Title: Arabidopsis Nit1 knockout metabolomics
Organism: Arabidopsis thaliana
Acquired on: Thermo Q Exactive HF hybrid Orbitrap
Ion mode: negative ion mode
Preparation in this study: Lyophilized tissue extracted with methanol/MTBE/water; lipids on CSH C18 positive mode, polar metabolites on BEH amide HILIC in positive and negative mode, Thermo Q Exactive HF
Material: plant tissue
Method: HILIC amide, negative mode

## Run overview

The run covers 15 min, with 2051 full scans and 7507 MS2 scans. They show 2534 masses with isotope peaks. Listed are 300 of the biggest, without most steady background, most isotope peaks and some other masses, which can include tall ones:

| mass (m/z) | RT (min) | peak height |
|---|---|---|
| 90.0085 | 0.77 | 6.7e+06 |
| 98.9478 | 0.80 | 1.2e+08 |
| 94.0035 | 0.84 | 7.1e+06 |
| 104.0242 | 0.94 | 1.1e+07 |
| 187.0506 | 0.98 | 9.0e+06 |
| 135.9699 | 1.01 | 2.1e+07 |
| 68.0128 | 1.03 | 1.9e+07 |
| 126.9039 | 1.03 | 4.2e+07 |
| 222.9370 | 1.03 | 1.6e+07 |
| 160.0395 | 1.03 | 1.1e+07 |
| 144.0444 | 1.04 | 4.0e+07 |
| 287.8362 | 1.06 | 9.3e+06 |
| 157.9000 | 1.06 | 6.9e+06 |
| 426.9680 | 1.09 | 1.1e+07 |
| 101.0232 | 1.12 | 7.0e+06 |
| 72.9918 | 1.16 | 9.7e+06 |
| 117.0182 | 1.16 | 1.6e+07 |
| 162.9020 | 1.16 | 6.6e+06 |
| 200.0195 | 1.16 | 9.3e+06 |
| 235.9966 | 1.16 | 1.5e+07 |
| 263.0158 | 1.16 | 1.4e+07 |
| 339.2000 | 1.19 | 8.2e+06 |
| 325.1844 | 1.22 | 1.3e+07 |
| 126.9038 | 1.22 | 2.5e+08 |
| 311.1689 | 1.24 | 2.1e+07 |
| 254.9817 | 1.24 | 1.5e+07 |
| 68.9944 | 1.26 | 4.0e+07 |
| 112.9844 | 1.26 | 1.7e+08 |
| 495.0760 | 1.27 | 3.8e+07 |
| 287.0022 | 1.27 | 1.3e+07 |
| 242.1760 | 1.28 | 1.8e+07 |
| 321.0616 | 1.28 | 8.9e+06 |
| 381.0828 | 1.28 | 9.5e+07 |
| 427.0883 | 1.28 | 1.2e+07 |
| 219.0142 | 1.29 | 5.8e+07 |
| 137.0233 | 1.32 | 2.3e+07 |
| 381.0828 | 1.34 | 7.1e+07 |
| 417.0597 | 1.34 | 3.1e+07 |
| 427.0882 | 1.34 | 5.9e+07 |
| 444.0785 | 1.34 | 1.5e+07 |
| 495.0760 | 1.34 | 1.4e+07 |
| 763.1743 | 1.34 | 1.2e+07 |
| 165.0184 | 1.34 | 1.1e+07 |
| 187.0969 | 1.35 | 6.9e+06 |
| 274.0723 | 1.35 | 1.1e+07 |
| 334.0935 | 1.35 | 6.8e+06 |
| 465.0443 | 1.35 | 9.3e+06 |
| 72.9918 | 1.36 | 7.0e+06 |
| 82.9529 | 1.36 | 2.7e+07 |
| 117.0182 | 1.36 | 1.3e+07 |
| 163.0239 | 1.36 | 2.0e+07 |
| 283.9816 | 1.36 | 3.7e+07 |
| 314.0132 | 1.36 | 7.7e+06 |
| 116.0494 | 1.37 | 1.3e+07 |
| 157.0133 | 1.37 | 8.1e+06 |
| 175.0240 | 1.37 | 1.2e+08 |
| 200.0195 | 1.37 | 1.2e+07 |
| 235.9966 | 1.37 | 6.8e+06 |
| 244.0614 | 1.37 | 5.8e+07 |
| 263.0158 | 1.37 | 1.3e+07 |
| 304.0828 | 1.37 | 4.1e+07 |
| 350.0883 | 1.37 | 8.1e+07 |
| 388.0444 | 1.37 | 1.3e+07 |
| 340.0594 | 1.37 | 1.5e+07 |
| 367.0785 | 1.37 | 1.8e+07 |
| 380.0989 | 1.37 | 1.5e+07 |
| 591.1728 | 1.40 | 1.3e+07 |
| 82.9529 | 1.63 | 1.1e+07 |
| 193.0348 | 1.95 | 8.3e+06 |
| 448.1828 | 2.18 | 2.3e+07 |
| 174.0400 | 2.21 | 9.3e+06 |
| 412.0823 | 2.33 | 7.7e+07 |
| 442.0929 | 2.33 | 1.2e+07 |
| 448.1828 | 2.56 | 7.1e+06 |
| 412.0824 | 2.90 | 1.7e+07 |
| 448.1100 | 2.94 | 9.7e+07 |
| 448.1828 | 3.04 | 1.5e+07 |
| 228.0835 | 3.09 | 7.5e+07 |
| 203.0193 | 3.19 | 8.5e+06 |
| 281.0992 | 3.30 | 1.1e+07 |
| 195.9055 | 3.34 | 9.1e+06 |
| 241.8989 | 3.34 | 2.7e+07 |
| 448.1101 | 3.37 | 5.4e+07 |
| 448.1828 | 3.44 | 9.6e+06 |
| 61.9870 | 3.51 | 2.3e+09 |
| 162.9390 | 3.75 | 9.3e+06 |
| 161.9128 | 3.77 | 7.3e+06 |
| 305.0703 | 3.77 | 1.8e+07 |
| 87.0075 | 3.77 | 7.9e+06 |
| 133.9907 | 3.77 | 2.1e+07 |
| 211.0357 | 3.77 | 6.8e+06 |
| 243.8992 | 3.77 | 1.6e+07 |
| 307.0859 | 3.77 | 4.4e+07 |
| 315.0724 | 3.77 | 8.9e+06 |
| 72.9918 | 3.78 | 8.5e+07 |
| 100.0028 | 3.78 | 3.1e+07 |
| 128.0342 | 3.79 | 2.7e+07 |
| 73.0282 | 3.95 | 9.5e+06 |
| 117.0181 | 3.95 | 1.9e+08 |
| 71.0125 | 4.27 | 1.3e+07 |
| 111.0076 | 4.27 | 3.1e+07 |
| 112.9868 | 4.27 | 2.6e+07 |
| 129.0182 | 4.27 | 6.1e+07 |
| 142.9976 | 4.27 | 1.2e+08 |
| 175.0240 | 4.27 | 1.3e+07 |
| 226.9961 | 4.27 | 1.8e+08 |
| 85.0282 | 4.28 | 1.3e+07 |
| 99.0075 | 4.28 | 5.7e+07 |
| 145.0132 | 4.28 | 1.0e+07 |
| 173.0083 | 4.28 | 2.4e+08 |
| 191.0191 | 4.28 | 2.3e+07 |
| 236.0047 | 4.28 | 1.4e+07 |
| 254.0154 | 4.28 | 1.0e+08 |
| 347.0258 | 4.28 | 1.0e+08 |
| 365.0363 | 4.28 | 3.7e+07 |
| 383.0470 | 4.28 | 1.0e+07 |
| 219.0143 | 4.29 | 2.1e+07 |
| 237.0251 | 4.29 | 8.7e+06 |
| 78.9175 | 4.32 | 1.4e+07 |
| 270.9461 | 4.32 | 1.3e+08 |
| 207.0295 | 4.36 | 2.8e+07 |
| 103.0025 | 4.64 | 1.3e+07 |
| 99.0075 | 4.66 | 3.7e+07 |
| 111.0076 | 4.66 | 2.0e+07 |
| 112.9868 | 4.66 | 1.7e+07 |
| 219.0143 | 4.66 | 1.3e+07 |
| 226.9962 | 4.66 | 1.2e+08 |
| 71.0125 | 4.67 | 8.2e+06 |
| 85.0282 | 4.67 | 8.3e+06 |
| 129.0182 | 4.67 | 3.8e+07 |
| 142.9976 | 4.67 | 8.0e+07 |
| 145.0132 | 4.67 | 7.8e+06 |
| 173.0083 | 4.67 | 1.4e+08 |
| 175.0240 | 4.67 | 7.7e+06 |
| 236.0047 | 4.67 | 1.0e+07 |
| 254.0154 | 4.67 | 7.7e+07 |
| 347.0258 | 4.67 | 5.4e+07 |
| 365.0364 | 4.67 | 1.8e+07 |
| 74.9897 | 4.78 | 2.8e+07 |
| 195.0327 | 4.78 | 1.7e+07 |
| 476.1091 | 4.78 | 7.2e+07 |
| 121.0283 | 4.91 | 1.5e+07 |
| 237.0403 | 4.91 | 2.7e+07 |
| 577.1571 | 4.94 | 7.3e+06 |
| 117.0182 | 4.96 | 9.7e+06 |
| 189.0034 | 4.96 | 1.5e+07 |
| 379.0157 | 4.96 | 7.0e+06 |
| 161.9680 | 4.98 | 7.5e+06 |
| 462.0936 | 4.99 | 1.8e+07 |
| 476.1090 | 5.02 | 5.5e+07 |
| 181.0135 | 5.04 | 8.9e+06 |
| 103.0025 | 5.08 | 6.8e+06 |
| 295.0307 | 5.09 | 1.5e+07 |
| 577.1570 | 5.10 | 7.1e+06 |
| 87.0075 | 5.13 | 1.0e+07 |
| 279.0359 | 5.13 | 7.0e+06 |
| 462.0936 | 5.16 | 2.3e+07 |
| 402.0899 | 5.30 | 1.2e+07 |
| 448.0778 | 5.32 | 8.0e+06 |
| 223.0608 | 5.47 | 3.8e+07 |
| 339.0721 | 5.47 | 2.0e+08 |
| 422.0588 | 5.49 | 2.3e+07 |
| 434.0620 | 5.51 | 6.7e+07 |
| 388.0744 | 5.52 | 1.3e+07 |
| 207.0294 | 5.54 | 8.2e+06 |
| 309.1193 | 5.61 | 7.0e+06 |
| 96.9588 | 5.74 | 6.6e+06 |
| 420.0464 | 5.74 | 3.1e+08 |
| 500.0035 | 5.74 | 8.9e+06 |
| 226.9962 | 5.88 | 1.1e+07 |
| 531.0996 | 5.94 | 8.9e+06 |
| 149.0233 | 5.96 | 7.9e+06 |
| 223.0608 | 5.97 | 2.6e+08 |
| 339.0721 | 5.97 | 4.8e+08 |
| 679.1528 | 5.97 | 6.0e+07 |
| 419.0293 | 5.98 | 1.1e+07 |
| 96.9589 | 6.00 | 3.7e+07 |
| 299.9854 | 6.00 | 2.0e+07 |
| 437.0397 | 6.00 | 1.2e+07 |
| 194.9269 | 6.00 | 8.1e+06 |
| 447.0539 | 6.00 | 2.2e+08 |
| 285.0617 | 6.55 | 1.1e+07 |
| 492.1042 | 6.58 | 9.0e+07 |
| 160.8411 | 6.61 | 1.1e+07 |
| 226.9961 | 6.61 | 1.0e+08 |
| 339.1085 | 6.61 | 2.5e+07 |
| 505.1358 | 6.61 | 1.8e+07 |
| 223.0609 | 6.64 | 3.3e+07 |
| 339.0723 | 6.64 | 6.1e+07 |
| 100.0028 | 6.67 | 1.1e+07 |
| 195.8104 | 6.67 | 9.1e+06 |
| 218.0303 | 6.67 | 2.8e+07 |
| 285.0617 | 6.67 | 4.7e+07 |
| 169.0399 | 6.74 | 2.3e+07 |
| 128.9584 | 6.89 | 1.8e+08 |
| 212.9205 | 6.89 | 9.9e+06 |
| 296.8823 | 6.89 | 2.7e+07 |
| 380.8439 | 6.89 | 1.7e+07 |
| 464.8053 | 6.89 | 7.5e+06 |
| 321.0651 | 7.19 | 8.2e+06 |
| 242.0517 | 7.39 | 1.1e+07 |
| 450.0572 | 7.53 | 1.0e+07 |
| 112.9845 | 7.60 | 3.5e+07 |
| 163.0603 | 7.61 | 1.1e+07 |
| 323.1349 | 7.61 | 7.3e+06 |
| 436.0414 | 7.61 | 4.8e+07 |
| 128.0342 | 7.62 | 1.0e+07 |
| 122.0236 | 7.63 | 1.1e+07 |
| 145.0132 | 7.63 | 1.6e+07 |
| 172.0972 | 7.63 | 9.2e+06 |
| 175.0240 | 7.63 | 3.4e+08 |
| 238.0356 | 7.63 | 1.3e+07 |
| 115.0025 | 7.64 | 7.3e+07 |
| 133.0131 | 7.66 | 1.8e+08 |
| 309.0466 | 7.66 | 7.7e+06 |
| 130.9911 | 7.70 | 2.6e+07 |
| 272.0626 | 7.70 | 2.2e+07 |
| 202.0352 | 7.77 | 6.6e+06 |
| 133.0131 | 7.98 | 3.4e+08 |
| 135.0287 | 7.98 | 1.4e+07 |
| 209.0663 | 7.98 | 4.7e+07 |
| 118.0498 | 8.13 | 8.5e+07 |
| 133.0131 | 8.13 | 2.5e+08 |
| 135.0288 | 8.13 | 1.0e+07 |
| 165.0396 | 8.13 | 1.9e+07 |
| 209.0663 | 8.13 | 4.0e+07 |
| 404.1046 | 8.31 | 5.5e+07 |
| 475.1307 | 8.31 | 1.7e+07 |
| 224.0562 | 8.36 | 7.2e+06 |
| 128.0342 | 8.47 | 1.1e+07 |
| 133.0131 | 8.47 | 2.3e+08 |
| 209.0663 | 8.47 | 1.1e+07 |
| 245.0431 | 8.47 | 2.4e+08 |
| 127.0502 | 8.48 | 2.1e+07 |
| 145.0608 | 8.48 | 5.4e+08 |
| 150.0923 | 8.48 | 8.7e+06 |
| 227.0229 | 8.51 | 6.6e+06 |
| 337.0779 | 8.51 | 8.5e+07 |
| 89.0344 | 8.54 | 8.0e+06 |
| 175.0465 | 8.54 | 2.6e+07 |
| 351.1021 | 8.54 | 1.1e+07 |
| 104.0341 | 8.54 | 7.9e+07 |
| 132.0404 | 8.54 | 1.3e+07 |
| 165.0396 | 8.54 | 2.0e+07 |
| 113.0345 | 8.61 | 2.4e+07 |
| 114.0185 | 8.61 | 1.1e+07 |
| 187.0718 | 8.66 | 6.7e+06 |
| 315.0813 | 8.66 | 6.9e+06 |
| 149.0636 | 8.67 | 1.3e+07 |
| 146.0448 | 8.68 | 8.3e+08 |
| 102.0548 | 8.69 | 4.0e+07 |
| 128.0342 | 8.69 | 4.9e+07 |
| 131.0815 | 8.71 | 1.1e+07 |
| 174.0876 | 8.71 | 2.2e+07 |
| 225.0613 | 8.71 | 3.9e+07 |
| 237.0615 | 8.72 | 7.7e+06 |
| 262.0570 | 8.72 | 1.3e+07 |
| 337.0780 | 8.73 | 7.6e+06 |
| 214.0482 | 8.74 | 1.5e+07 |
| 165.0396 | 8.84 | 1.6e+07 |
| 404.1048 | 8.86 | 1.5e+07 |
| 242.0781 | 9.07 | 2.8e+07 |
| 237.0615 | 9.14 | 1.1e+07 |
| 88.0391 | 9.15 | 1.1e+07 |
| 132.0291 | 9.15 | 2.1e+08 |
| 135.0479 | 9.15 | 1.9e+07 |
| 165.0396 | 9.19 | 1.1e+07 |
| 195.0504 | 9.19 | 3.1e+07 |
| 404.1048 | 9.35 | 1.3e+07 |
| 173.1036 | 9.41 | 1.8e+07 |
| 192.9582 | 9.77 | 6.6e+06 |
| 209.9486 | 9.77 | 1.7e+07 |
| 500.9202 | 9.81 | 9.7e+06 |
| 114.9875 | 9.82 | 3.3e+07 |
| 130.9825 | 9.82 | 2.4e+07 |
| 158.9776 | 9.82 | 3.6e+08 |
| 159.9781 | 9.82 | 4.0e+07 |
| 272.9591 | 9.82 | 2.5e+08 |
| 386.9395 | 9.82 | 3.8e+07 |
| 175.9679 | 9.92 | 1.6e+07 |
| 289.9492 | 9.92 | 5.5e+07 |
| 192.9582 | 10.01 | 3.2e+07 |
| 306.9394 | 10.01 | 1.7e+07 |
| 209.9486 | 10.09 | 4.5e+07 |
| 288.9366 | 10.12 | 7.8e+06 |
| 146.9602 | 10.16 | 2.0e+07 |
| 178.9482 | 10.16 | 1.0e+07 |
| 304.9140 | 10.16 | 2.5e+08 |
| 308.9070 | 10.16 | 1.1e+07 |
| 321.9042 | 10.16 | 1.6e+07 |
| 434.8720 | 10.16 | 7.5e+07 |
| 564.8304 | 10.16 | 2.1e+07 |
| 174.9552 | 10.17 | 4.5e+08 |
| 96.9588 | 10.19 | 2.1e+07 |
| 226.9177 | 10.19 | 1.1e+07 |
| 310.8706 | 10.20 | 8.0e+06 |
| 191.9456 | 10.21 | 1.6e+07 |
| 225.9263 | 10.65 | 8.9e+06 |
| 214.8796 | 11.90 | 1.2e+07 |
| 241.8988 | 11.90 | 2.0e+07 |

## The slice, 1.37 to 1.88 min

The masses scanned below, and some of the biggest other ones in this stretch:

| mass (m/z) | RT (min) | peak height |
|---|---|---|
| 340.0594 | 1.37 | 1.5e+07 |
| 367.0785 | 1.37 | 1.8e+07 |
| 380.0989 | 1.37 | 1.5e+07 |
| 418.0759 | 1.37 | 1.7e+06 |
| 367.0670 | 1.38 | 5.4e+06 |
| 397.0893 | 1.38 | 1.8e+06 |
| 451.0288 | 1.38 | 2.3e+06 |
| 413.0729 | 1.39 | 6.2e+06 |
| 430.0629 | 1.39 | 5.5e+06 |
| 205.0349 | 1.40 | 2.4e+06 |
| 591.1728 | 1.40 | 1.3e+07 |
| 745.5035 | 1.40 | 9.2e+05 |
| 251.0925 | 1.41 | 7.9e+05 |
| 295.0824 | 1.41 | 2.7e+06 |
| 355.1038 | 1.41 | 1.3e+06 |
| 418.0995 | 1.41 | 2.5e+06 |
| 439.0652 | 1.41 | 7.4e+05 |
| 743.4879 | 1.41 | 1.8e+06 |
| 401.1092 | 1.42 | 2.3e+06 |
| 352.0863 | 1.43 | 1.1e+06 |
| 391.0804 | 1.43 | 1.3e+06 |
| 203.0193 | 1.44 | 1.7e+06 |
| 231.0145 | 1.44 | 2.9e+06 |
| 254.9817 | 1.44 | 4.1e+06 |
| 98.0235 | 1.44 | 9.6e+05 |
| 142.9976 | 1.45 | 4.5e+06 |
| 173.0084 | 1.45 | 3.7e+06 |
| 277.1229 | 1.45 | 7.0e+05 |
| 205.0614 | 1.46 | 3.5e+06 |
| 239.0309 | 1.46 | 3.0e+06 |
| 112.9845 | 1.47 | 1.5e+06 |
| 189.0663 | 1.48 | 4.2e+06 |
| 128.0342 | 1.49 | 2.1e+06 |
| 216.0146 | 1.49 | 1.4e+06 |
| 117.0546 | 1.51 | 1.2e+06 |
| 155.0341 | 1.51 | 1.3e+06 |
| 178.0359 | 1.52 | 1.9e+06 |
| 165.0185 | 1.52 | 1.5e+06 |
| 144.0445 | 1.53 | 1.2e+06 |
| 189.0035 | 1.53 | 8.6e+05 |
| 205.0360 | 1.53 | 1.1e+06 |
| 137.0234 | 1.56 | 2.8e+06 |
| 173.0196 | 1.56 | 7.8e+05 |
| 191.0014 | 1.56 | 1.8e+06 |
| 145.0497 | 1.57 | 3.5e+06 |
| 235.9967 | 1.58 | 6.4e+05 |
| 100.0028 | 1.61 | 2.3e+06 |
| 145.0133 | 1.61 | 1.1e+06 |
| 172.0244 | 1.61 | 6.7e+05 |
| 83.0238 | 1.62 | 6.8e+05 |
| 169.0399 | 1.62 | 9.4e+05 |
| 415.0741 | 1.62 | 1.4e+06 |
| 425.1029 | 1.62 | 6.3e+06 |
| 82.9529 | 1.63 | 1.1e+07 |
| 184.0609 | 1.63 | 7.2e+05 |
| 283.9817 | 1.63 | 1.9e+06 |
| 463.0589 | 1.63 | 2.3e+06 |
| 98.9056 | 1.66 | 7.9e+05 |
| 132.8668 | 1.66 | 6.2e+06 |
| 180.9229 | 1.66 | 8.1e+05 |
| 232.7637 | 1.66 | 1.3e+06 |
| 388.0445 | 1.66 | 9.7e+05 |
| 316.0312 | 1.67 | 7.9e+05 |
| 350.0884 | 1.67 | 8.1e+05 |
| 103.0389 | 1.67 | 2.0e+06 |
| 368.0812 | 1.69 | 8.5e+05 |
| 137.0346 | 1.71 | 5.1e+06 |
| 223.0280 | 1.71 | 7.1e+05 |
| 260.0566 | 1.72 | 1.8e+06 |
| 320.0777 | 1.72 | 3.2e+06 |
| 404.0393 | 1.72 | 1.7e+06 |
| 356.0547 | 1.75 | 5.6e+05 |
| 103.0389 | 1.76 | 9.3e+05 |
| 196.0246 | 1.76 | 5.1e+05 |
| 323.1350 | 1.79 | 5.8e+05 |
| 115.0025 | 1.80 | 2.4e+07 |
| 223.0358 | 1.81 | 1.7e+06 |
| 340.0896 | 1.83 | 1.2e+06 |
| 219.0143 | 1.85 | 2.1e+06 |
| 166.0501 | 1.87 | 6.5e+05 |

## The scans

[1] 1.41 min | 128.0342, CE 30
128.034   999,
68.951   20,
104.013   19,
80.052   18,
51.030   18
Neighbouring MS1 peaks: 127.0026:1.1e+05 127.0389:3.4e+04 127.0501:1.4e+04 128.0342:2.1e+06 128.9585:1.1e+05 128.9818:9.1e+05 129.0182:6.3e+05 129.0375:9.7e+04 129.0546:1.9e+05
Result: The ion is C5H6NO3-. A better scan would help confirm this.

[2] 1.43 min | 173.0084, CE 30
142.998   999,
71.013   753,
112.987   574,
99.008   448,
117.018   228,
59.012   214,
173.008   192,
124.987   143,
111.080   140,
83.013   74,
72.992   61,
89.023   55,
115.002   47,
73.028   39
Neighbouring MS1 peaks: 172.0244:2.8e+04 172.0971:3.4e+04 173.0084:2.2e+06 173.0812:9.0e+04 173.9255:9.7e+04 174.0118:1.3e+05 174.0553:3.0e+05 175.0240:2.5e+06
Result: Level 2: Dehydroascorbic acid | C6H6O6 | [M-H]- | O=C1OC(C(O)CO)C(=O)C1=O. Class: Organoheterocyclic compounds > Lactones.
Peaks:
  173.008 C6H5O6- (precursor)
  142.998 C5H3O5- loss of CH2O
  115.002 C4H3O4- loss of C2H2O2
  112.987 C4HO4- loss of C2H4O2
  99.008 C4H3O3- loss of C2H2O3
  83.013 C4H3O2- loss of C2H2O4
  73.028 C3H5O2- loss of C3O4
  72.992 C2HO3- loss of C4H4O3
  71.013 C3H3O2- loss of C3H2O4
  59.012 C2H3O2- acetate or sugar cross-ring ion

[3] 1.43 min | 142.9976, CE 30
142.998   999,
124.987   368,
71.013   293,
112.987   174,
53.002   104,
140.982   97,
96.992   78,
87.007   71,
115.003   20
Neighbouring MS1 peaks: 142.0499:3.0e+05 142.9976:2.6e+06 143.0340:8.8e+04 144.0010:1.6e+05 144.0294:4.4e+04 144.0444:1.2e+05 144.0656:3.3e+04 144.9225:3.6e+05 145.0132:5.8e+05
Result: The ion is C5H3O5-. Confidence 1.00.
Peaks:
  142.998 C5H3O5- (precursor)
  115.003 C4H3O4- loss of CO
  112.987 C4HO4- loss of CH2O
  96.992 C4HO3- loss of CH2O2
  87.007 C3H3O3- loss of C2O2
  71.013 C3H3O2- loss of C2O3
  53.002 C3HO- loss of C2H2O4

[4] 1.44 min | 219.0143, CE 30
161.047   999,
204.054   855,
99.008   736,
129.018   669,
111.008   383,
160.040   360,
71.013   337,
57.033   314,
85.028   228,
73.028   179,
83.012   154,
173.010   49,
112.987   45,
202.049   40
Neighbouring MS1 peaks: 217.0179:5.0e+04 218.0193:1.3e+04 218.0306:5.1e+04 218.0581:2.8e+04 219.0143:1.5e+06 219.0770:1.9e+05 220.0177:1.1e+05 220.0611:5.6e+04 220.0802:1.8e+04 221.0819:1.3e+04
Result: The ion is C7H7O8-. Confidence 0.98.
Peaks:
  129.018 C5H5O4- loss of C2H2O4
  112.987 C4HO4- loss of C3H6O4
  111.008 C5H3O3- loss of C2H4O5
  99.008 C4H3O3- loss of C3H4O5
  85.028 C4H5O2- loss of C3H2O6
  83.012 C4H3O2- loss of C3H4O6
  73.028 C3H5O2- loss of C4H2O6
  71.013 C3H3O2- loss of C4H4O6
  57.033 C3H5O- loss of C4H2O7

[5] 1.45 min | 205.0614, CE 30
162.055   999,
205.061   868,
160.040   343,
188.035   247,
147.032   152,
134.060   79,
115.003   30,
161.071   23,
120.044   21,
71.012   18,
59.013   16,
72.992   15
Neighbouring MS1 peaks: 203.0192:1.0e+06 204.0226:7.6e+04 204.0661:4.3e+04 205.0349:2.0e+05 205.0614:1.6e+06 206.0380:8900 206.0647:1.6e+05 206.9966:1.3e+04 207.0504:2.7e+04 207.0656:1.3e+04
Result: C10H9N2O3-; most likely C10H10N2O3 as [M-H]-. No structure assigned. Confidence 0.94.
Peaks:
  205.061 C10H9N2O3- (precursor)
  188.035 C10H6NO3- loss of NH3
  162.055 C9H8NO2- loss of HNCO
  160.040 C9H6NO2- loss of CH3NO
  147.032 C8H5NO2-•
  134.060 C8H8NO- loss of C2HNO2
Structure candidates for C10H10N2O3 [M-H]-, most likely first:
  2-[(3R)-2,4-dihydroxy-3H-indol-3-yl]acetamide, NC(=O)CC1C(=O)Nc2cccc(O)c21 0.11
  2-(4-hydroxy-2-oxo-1,3-dihydroindol-5-yl)acetamide, NC(=O)Cc1ccc2c(c1O)CC(=O)N2 0.04
  something else 0.85

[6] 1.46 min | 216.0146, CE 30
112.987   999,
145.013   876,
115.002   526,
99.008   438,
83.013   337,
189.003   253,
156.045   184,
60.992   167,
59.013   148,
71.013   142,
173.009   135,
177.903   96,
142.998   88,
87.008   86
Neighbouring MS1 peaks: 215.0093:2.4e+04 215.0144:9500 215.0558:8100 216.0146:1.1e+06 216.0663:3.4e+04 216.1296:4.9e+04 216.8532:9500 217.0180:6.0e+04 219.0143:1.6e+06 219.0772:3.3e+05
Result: C7H6NO7-; most likely C7H7NO7 as [M-H]-. No structure assigned. Confidence 0.82.
Peaks:
  189.003 C6H5O7- loss of HCN
  173.009 C6H5O6- loss of HNCO
  145.013 C5H5O5- loss of C2HNO2
  142.998 C5H3O5- loss of C2H3NO2
  115.002 C4H3O4- loss of C3H3NO3
  112.987 C4HO4- loss of C3H5NO3
  99.008 C4H3O3- loss of C3H3NO4
  87.008 C3H3O3- loss of C4H3NO4
  83.013 C4H3O2- loss of C3H3NO5
  71.013 C3H3O2- loss of C4H3NO5
  60.992 CHO3- loss of C6H5NO4
  59.013 C2H3O2- loss of C5H3NO5
Structure candidates for C7H7NO7 [M-H]-, most likely first:
  N#COC(=O)C(O)C1OC(=O)C(O)C1O 0.10
  O=C=NC(O)(CO)C1OC(=O)C(O)=C1O 0.09
  something else 0.81

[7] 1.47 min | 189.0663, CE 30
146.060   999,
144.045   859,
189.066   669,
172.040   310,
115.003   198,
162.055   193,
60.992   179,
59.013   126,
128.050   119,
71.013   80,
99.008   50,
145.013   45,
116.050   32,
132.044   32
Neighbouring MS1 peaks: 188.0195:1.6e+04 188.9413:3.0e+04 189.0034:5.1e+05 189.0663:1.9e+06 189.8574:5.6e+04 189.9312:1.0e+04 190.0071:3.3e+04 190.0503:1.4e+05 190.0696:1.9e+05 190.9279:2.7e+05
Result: C10H9N2O2-; most likely C10H10N2O2 as [M-H]-. No structure assigned. Confidence 0.95. Likely class: Indoles and derivatives.
Peaks:
  189.066 C10H9N2O2- (precursor)
  172.040 C10H6NO2- loss of NH3
  162.055 C9H8NO2- loss of HCN
  146.060 C9H8NO- loss of HNCO
  144.045 C9H6NO- loss of CH3NO
  128.050 C9H6N- loss of CH3NO2
  71.013 C3H3O2- loss of C7H6N2
  59.013 C2H3O2- loss of C8H6N2
Structure candidates for C10H10N2O2 [M-H]-, most likely first:
  2-(2-hydroxy-1H-indol-3-yl)acetamide, NC(=O)Cc1c(O)[nH]c2ccccc12 0.27
  2-(4-hydroxy-1H-indol-3-yl)acetamide, NC(=O)Cc1c[nH]c2cccc(O)c12 0.17
  2-(1-hydroxyindol-3-yl)acetamide, NC(=O)Cc1cn(O)c2ccccc12 0.04
  2-(5-hydroxy-1H-indol-3-yl)acetamide, NC(=O)Cc1c[nH]c2ccc(O)cc12 0.04
  NC(=O)Cc1c[nH]c2c(O)cccc12 (in silico) 0.03
  something else 0.45

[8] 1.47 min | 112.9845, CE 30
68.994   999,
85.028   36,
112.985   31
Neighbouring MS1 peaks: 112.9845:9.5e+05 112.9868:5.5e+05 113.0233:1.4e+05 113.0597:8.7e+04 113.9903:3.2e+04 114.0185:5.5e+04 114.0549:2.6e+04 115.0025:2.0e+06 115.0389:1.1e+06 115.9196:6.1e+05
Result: Likely Trifluoroacetic acid, O=C(O)C(F)(F)F (C2HF3O2, [M-H]-). Confidence 0.82. Likely class: Carboxylic acids and derivatives.
Peaks:
  112.985 C2F3O2- (precursor)
  68.994 CF3- loss of CO2
Structure candidates for C2HF3O2 [M-H]-, most likely first:
  Trifluoroacetic acid, O=C(O)C(F)(F)F 0.82
  something else 0.18

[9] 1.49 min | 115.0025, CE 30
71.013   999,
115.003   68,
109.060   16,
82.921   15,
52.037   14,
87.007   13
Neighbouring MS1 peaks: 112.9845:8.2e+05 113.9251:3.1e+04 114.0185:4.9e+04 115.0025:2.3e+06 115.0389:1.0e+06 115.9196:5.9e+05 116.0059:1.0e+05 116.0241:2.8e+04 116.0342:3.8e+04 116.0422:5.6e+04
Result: Mass differences fit CO2 to 71.013. Fragments with one fitting formula: 71.013 C3H3O2-.

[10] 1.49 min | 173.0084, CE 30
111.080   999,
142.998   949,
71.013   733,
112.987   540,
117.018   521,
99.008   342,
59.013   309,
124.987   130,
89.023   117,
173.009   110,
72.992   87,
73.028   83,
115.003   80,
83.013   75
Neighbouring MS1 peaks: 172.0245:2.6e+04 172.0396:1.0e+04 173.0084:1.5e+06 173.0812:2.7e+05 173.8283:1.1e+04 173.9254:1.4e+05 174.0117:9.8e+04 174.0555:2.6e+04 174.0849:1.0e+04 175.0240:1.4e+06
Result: The ion is C6H5O6-. Confidence 1.00.
Peaks:
  173.009 C6H5O6- (precursor)
  142.998 C5H3O5- loss of CH2O
  117.018 C4H5O4- loss of C2O2
  115.003 C4H3O4- loss of C2H2O2
  112.987 C4HO4- loss of C2H4O2
  99.008 C4H3O3- loss of C2H2O3
  89.023 C3H5O3- loss of C3O3
  83.013 C4H3O2- loss of C2H2O4
  73.028 C3H5O2- loss of C3O4
  72.992 C2HO3- loss of C4H4O3
  71.013 C3H3O2- loss of C3H2O4
  59.013 C2H3O2- loss of C4H2O4

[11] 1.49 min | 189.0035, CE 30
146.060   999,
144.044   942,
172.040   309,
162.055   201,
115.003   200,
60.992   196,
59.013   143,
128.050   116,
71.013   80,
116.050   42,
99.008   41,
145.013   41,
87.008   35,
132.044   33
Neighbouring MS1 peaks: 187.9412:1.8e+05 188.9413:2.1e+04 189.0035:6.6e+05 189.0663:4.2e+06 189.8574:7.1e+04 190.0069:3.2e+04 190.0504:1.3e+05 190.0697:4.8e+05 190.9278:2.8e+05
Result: Ion formula probably C6H5O7-. Much of the strong signal is not assigned to this ion. The spectrum may be mixed.

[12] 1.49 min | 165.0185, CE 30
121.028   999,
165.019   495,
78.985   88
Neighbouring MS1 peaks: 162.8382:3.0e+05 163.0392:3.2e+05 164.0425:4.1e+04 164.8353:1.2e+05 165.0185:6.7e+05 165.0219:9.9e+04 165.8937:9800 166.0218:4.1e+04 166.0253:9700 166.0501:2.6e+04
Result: C8H5O4-; most likely C8H6O4 as [M-H]-. No structure assigned. A better scan would help confirm this. Confidence 0.90.
Peaks:
  165.019 C8H5O4- (precursor)
  121.028 C7H5O2- loss of CO2

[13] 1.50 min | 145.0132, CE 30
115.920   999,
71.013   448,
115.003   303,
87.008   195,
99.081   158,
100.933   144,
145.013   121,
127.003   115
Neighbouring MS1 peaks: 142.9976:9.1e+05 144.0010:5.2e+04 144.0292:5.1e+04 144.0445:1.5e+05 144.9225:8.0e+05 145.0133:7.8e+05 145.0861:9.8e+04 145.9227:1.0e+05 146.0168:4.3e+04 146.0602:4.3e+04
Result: Ion formula probably C5H5O5-. The spectrum may be mixed.

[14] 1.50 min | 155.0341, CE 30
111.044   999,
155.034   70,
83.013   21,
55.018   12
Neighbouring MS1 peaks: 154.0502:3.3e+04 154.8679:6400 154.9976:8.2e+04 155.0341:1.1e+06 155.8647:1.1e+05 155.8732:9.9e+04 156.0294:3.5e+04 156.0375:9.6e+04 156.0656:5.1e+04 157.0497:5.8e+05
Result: Ion formula probably C7H7O4-. This ion alone may not settle the call. Confidence 0.90.
Peaks:
  155.034 C7H7O4- (precursor)
  111.044 C6H7O2- loss of CO2

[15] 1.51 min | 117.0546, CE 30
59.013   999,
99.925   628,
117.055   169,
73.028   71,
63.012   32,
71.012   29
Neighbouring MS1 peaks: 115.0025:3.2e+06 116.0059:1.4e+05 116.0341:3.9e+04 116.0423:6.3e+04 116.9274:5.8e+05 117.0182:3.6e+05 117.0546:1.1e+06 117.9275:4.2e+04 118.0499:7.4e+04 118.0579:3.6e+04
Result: Tentatively 3-hydroxyisovaleric acid, CC(C)(O)CC(=O)O (C5H10O3, [M-H]-). Confidence 0.67. The spectrum may be mixed.
Peaks:
  117.055 C5H9O3- (precursor)
  73.028 C3H5O2- loss of C2H4O
  59.013 C2H3O2- loss of C3H6O
Structure candidates for C5H10O3 [M-H]-, most likely first:
  3-hydroxyisovaleric acid, CC(C)(O)CC(=O)O 0.67
  3-hydroxypentanoic acid, CCC(O)CC(=O)O 0.05
  something else 0.28

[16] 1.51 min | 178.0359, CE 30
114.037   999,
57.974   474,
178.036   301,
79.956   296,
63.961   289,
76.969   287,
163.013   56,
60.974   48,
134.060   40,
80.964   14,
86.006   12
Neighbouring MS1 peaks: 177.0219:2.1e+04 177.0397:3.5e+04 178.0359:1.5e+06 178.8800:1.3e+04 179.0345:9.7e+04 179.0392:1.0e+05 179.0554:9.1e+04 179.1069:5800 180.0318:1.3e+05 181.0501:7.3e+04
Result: Likely inorganic or metal-containing ion. Confidence 0.80.

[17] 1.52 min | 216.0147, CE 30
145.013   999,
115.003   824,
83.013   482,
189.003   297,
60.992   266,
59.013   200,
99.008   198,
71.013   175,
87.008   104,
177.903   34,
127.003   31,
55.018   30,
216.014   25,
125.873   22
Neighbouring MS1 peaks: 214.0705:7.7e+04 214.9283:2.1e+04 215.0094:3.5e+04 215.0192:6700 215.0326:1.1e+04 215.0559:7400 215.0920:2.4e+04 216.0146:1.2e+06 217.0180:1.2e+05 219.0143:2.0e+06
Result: C7H6NO7-; most likely C7H7NO7 as [M-H]-. No structure assigned. Confidence 0.87.
Peaks:
  216.014 C7H6NO7- (precursor)
  189.003 C6H5O7- loss of HCN
  145.013 C5H5O5- loss of C2HNO2
  115.003 C4H3O4- loss of C3H3NO3
  99.008 C4H3O3- loss of C3H3NO4
  87.008 C3H3O3- loss of C4H3NO4
  83.013 C4H3O2- loss of C3H3NO5
  71.013 C3H3O2- loss of C4H3NO5
  60.992 CHO3- loss of C6H5NO4
  59.013 C2H3O2- loss of C5H3NO5

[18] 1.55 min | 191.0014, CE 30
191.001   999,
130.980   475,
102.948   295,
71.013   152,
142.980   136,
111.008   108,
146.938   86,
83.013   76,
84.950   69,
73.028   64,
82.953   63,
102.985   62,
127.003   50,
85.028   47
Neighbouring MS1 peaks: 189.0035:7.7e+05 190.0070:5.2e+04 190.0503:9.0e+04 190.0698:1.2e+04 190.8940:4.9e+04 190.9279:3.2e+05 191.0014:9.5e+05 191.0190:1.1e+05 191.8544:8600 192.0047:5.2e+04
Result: Ion formula probably C6H5O7-. The selected precursor is its M+2 isotope peak.

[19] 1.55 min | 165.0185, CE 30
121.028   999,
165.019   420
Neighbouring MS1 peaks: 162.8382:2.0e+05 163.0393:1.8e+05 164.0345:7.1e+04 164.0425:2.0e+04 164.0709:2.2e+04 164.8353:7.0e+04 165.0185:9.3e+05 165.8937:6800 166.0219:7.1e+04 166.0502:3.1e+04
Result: C8H5O4-; most likely C8H6O4 as [M-H]-. No structure assigned. A better scan would help confirm this. Confidence 0.90.
Peaks:
  165.019 C8H5O4- (precursor)
  121.028 C7H5O2- loss of CO2

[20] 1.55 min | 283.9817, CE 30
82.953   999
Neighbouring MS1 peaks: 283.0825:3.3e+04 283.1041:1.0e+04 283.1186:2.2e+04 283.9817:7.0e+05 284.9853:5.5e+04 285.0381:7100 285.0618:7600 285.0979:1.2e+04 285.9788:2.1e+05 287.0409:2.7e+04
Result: Likely inorganic or metal-containing ion. A better scan would help confirm this. Confidence 0.78.

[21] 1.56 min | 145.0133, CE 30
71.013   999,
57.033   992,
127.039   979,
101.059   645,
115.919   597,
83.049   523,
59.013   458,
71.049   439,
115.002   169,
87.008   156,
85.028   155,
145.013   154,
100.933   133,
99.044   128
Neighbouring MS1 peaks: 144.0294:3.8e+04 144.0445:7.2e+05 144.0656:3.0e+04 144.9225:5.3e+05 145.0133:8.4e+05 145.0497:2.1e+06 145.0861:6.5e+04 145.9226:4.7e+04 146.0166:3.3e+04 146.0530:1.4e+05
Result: Ion formula probably C5H5O5-. The spectrum may be mixed.

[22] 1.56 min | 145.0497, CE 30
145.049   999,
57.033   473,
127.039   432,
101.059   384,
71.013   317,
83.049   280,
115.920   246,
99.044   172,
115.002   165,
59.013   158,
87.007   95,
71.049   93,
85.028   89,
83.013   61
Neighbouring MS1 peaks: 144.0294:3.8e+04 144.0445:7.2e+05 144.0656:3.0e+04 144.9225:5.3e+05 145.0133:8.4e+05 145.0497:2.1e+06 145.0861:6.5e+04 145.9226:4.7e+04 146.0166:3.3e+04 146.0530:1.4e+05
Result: The ion is C6H9O4-. Confidence 0.99.
Peaks:
  145.049 C6H9O4- (precursor)
  127.039 C6H7O3- loss of H2O
  115.002 C4H3O4- loss of C2H6
  101.059 C5H9O2- loss of CO2
  99.044 C5H7O2- loss of CH2O2
  87.007 C3H3O3- loss of C3H6O
  85.028 C4H5O2- loss of C2H4O2
  83.049 C5H7O- loss of CH2O3
  83.013 C4H3O2- loss of C2H6O2
  71.049 C4H7O- loss of C2H2O3
  71.013 C3H3O2- loss of C3H6O2
  59.013 C2H3O2- loss of C4H6O2
  57.033 C3H5O- loss of C3H4O3

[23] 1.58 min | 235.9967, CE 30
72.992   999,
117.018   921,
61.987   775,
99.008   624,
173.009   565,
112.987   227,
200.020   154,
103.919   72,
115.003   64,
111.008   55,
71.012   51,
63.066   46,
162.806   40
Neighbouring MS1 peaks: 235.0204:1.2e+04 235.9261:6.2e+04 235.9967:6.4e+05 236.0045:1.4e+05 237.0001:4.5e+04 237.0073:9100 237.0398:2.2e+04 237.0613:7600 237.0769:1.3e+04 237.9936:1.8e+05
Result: Ion formula probably C7H7ClNO6-. Confidence 0.66.
Peaks:
  173.009 C6H5O6- loss of CH2ClN
  117.018 C4H5O4- loss of C3H2ClNO2
  115.003 C4H3O4- loss of C3H4ClNO2
  112.987 C4HO4- loss of C3H6ClNO2
  111.008 C5H3O3- loss of C2H4ClNO3
  99.008 C4H3O3- loss of C3H4ClNO3
  72.992 C2HO3- loss of C5H6ClNO3
  71.012 C3H3O2- loss of C4H4ClNO4

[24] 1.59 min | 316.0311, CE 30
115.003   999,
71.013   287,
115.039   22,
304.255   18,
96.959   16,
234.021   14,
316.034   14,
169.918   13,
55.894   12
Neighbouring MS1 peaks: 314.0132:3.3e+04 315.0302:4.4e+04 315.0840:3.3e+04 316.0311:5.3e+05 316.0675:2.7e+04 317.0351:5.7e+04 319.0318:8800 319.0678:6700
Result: Level 4: C11H11NO10 | [M-H]-.
Peaks:
  115.003 C4H3O4-
  71.013 C3H3O2-

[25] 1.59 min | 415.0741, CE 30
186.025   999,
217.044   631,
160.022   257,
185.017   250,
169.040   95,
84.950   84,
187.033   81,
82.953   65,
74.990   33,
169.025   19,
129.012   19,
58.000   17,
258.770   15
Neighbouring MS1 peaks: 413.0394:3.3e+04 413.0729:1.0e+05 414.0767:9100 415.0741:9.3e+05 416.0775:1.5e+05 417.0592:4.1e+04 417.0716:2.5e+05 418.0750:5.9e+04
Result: Candidate ion formulas, none certain: C15H19N4O6S2- 0.12.

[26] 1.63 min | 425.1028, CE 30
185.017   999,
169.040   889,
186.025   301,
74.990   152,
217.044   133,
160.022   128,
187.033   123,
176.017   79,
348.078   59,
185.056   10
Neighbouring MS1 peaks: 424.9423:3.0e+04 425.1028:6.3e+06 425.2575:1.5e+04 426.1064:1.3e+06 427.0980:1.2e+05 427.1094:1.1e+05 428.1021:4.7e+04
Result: Candidate ion formulas, none certain: C18H21N2O8S- 0.51. If right, neutral C18H22N2O8S, [M-H]-. If C18H21N2O8S-: assigned ions: 217.044 C7H9N2O6-, 186.025 C3H8NO8-, 160.022 C9H6NS-, 74.990 C2H3OS-.

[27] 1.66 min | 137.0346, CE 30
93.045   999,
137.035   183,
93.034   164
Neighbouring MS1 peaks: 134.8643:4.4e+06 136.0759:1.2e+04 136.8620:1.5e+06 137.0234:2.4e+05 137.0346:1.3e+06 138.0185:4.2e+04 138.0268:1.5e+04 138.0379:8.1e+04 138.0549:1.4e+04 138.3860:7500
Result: C6H5N2O2-; most likely C6H6N2O2 as [M-H]-. No structure assigned. A better scan would help confirm this. Confidence 0.84. The spectrum may be mixed.
Peaks:
  137.035 C6H5N2O2- (precursor)
  93.045 C5H5N2- loss of CO2
Structure candidates for C6H6N2O2 [M-H]-, most likely first:
  6-aminonicotinic acid, Nc1ccc(C(=O)O)cn1 0.06
  1H-1,4-diazepine-2-carboxylic acid, O=C(O)C1=CN=CC=CN1 0.03
  Urocanic acid, O=C(O)C=Cc1cnc[nH]1 0.03
  2-aminonicotinic acid, Nc1ncccc1C(=O)O 0.03
  something else 0.85

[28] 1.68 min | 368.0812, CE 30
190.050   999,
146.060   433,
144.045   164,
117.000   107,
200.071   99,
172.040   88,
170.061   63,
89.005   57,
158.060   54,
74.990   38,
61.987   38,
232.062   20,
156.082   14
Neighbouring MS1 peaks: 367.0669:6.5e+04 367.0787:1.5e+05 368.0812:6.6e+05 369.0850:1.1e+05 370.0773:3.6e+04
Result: Candidate ion formulas, none certain: C16H18NO7S- 0.84. If right, neutral C16H19NO7S, [M-H]-. If C16H18NO7S-: fragments: 200.071 C12H10NO2-, 190.050 C10H8NO3-, 172.040 C10H6NO2-, 170.061 C11H8NO-, 158.060 C10H8NO-, 146.060 C9H8NO-, 144.045 C9H6NO-, 117.000 C4H5O2S-, 89.005 C3H5OS-.

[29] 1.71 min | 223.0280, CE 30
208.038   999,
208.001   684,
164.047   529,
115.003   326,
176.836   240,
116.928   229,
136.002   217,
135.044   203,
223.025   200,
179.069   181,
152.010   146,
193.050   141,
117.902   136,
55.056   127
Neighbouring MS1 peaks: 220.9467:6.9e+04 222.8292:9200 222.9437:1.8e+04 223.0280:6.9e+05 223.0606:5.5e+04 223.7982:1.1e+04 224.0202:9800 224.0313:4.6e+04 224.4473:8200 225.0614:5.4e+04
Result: Ion formula probably C7H11O6S-. This spectrum alone may not be enough to confirm it. Much of the strong signal is not assigned to this ion.

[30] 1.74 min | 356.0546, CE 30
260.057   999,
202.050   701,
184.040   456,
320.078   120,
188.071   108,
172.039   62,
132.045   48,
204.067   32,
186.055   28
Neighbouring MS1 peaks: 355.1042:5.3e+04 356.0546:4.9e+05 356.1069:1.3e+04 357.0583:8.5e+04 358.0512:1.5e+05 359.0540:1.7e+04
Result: Ion formula probably C15H15ClNO7-. This ion alone may not settle the call. Confidence 0.73.
Peaks:
  202.050 C11H8NO3- loss of C4H7ClO4
  188.071 C11H10NO2- loss of C4H5ClO5
  184.040 C11H6NO2- loss of C4H9ClO5
  172.039 C10H6NO2- loss of C5H9ClO5
  132.045 C8H6NO-

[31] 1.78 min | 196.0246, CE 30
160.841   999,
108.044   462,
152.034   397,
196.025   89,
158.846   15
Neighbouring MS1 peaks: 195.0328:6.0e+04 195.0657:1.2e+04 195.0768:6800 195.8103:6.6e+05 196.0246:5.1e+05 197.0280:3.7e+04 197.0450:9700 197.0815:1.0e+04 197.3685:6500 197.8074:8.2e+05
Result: C8H6NO5-; most likely C8H7NO5 as [M-H]-. No structure assigned. The spectrum may be mixed.

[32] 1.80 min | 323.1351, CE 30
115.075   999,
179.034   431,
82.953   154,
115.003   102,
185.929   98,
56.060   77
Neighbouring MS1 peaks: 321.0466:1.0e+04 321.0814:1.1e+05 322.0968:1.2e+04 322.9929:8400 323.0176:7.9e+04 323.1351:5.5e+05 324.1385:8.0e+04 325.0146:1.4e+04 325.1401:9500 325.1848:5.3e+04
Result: Ion formula probably C13H23O9-. Confidence 0.58.
Peaks:
  115.075 C6H11O2-
  115.003 C4H3O4-

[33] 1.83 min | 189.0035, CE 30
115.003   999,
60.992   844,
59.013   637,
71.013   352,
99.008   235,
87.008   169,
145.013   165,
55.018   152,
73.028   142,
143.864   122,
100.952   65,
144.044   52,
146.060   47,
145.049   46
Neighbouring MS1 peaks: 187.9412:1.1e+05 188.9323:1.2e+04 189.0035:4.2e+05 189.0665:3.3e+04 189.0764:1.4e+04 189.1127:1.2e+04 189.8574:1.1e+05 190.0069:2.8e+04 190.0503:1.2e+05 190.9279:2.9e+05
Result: The ion is C6H5O7-. Confidence 0.98.
Peaks:
  145.013 C5H5O5- loss of CO2
  115.003 C4H3O4- loss of C2H2O3
  99.008 C4H3O3- loss of C2H2O4
  87.008 C3H3O3- loss of C3H2O4
  73.028 C3H5O2- loss of C3O5
  71.013 C3H3O2- loss of C3H2O5
  60.992 CHO3- loss of C5H4O4
  59.013 C2H3O2- loss of C4H2O5
  55.018 C3H3O- loss of C3H2O6

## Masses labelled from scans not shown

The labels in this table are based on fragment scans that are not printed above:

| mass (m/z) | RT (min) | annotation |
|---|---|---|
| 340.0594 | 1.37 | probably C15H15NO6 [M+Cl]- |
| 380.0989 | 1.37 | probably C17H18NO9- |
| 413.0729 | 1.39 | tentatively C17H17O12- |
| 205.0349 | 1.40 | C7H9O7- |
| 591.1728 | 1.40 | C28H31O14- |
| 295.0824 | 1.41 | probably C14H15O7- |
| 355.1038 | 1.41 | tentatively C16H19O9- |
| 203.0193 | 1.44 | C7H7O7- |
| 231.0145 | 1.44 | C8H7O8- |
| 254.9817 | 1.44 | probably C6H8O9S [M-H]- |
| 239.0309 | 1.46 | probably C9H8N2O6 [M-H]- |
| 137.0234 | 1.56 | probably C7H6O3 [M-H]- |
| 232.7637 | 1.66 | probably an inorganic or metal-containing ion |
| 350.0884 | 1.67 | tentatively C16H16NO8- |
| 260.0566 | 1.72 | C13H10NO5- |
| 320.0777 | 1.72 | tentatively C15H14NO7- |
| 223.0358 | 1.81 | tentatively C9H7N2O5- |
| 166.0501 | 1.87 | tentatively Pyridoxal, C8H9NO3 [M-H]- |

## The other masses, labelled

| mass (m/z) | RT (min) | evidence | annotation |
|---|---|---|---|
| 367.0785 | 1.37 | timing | probably [M+NO3]- of the molecule that gives 340.0594 (C15H15NO6) |
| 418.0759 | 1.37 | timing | probably [M+CF3COO]- of the molecule that gives 340.0594 (C15H15NO6) |
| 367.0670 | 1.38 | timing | probably [M-H]- of the molecule that gives 413.0729 (tentatively C16H16O10) |
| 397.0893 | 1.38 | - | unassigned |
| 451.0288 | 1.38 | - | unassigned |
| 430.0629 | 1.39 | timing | probably [M+NO3]- of the molecule that gives 413.0729 (tentatively C16H16O10) |
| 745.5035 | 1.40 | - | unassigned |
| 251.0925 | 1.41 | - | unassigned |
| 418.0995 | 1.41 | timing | probably [M+NO3]- of the molecule that gives 355.1038 (tentatively C16H20O9) |
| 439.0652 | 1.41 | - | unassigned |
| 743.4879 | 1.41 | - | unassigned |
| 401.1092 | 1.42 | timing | probably [M+HCOO]- of the molecule that gives 355.1038 (tentatively C16H20O9) |
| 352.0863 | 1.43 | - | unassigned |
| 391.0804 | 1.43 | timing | probably [M+Cl]- of the molecule that gives 355.1038 (tentatively C16H20O9) |
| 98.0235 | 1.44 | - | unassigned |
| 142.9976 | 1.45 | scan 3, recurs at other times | C5H3O5- (perhaps background, or a peak's tail) |
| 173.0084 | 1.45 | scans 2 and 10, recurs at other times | putatively Dehydroascorbic acid, C6H6O6 [M-H]- (perhaps background, or a peak's tail) |
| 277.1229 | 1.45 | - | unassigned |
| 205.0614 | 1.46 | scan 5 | probably C10H10N2O3 [M-H]- |
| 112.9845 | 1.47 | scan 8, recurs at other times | likely Trifluoroacetic acid, C2HF3O2 [M-H]-, usually a lab contaminant (perhaps background, or a peak's tail) |
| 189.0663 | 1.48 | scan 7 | probably C10H10N2O2 [M-H]- |
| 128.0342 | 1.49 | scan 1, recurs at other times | probably C5H6NO3- (perhaps background, or a peak's tail) |
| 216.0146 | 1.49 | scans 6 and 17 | probably C7H7NO7 [M-H]- |
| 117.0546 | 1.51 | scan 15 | tentatively 3-hydroxyisovaleric acid, C5H10O3 [M-H]- (the spectrum may be mixed) |
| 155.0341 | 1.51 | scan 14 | tentatively C7H7O4- |
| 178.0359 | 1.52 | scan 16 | probably an inorganic or metal-containing ion |
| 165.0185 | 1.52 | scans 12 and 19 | probably C8H6O4 [M-H]- |
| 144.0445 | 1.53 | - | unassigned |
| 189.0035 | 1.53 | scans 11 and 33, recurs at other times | tentatively C6H5O7- (the spectrum may be mixed) (perhaps background, or a peak's tail) |
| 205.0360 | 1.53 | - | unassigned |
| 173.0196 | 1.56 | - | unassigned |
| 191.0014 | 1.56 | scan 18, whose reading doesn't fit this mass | unassigned |
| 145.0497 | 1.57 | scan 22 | C6H9O4- |
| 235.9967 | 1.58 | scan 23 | tentatively C7H7ClNO6- |
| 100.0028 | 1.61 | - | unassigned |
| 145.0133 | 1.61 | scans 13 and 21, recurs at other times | tentatively C5H5O5- (the spectrum may be mixed) (perhaps background, or a peak's tail) |
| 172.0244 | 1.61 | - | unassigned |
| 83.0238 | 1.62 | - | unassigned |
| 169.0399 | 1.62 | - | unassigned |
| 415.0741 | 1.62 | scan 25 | unassigned |
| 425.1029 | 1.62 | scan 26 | unassigned |
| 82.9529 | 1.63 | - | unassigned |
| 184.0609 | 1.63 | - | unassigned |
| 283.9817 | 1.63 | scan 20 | probably an inorganic or metal-containing ion |
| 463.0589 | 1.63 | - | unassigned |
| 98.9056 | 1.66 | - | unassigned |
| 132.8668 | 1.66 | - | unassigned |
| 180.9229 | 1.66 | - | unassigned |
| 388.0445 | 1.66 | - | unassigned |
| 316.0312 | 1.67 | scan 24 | probably C11H11NO10 [M-H]- |
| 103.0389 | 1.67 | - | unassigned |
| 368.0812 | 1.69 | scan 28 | unassigned |
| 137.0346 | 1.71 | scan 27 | probably C6H6N2O2 [M-H]- (the spectrum may be mixed) |
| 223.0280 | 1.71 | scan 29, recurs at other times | tentatively C7H11O6S- (the spectrum may be mixed) (perhaps background, or a peak's tail) |
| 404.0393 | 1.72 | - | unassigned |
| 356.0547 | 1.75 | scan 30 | tentatively C15H15ClNO7- |
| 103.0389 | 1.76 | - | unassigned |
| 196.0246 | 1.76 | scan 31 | probably C8H7NO5 [M-H]- (the spectrum may be mixed) |
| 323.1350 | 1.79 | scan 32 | tentatively C13H23O9- |
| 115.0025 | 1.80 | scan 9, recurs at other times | unassigned (perhaps background, or a peak's tail) |
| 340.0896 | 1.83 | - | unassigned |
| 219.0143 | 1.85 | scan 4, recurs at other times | C7H7O8- (perhaps background, or a peak's tail) |

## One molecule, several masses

- At 1.37 min, 3 masses probably come from one molecule, C15H15NO6: 340.0594 [M+Cl]-, 367.0785 [M+NO3]- and 418.0759 [M+CF3COO]-.
- At 1.39 min, 3 masses probably come from one molecule, C16H16O10: 413.0729 [M+HCOO]-, 367.0670 [M-H]- and 430.0629 [M+NO3]-.
- At 1.41 min, 4 masses probably come from one molecule, C16H20O9: 355.1038 [M-H]-, 401.1092 [M+HCOO]-, 391.0804 [M+Cl]- and 418.0995 [M+NO3]-.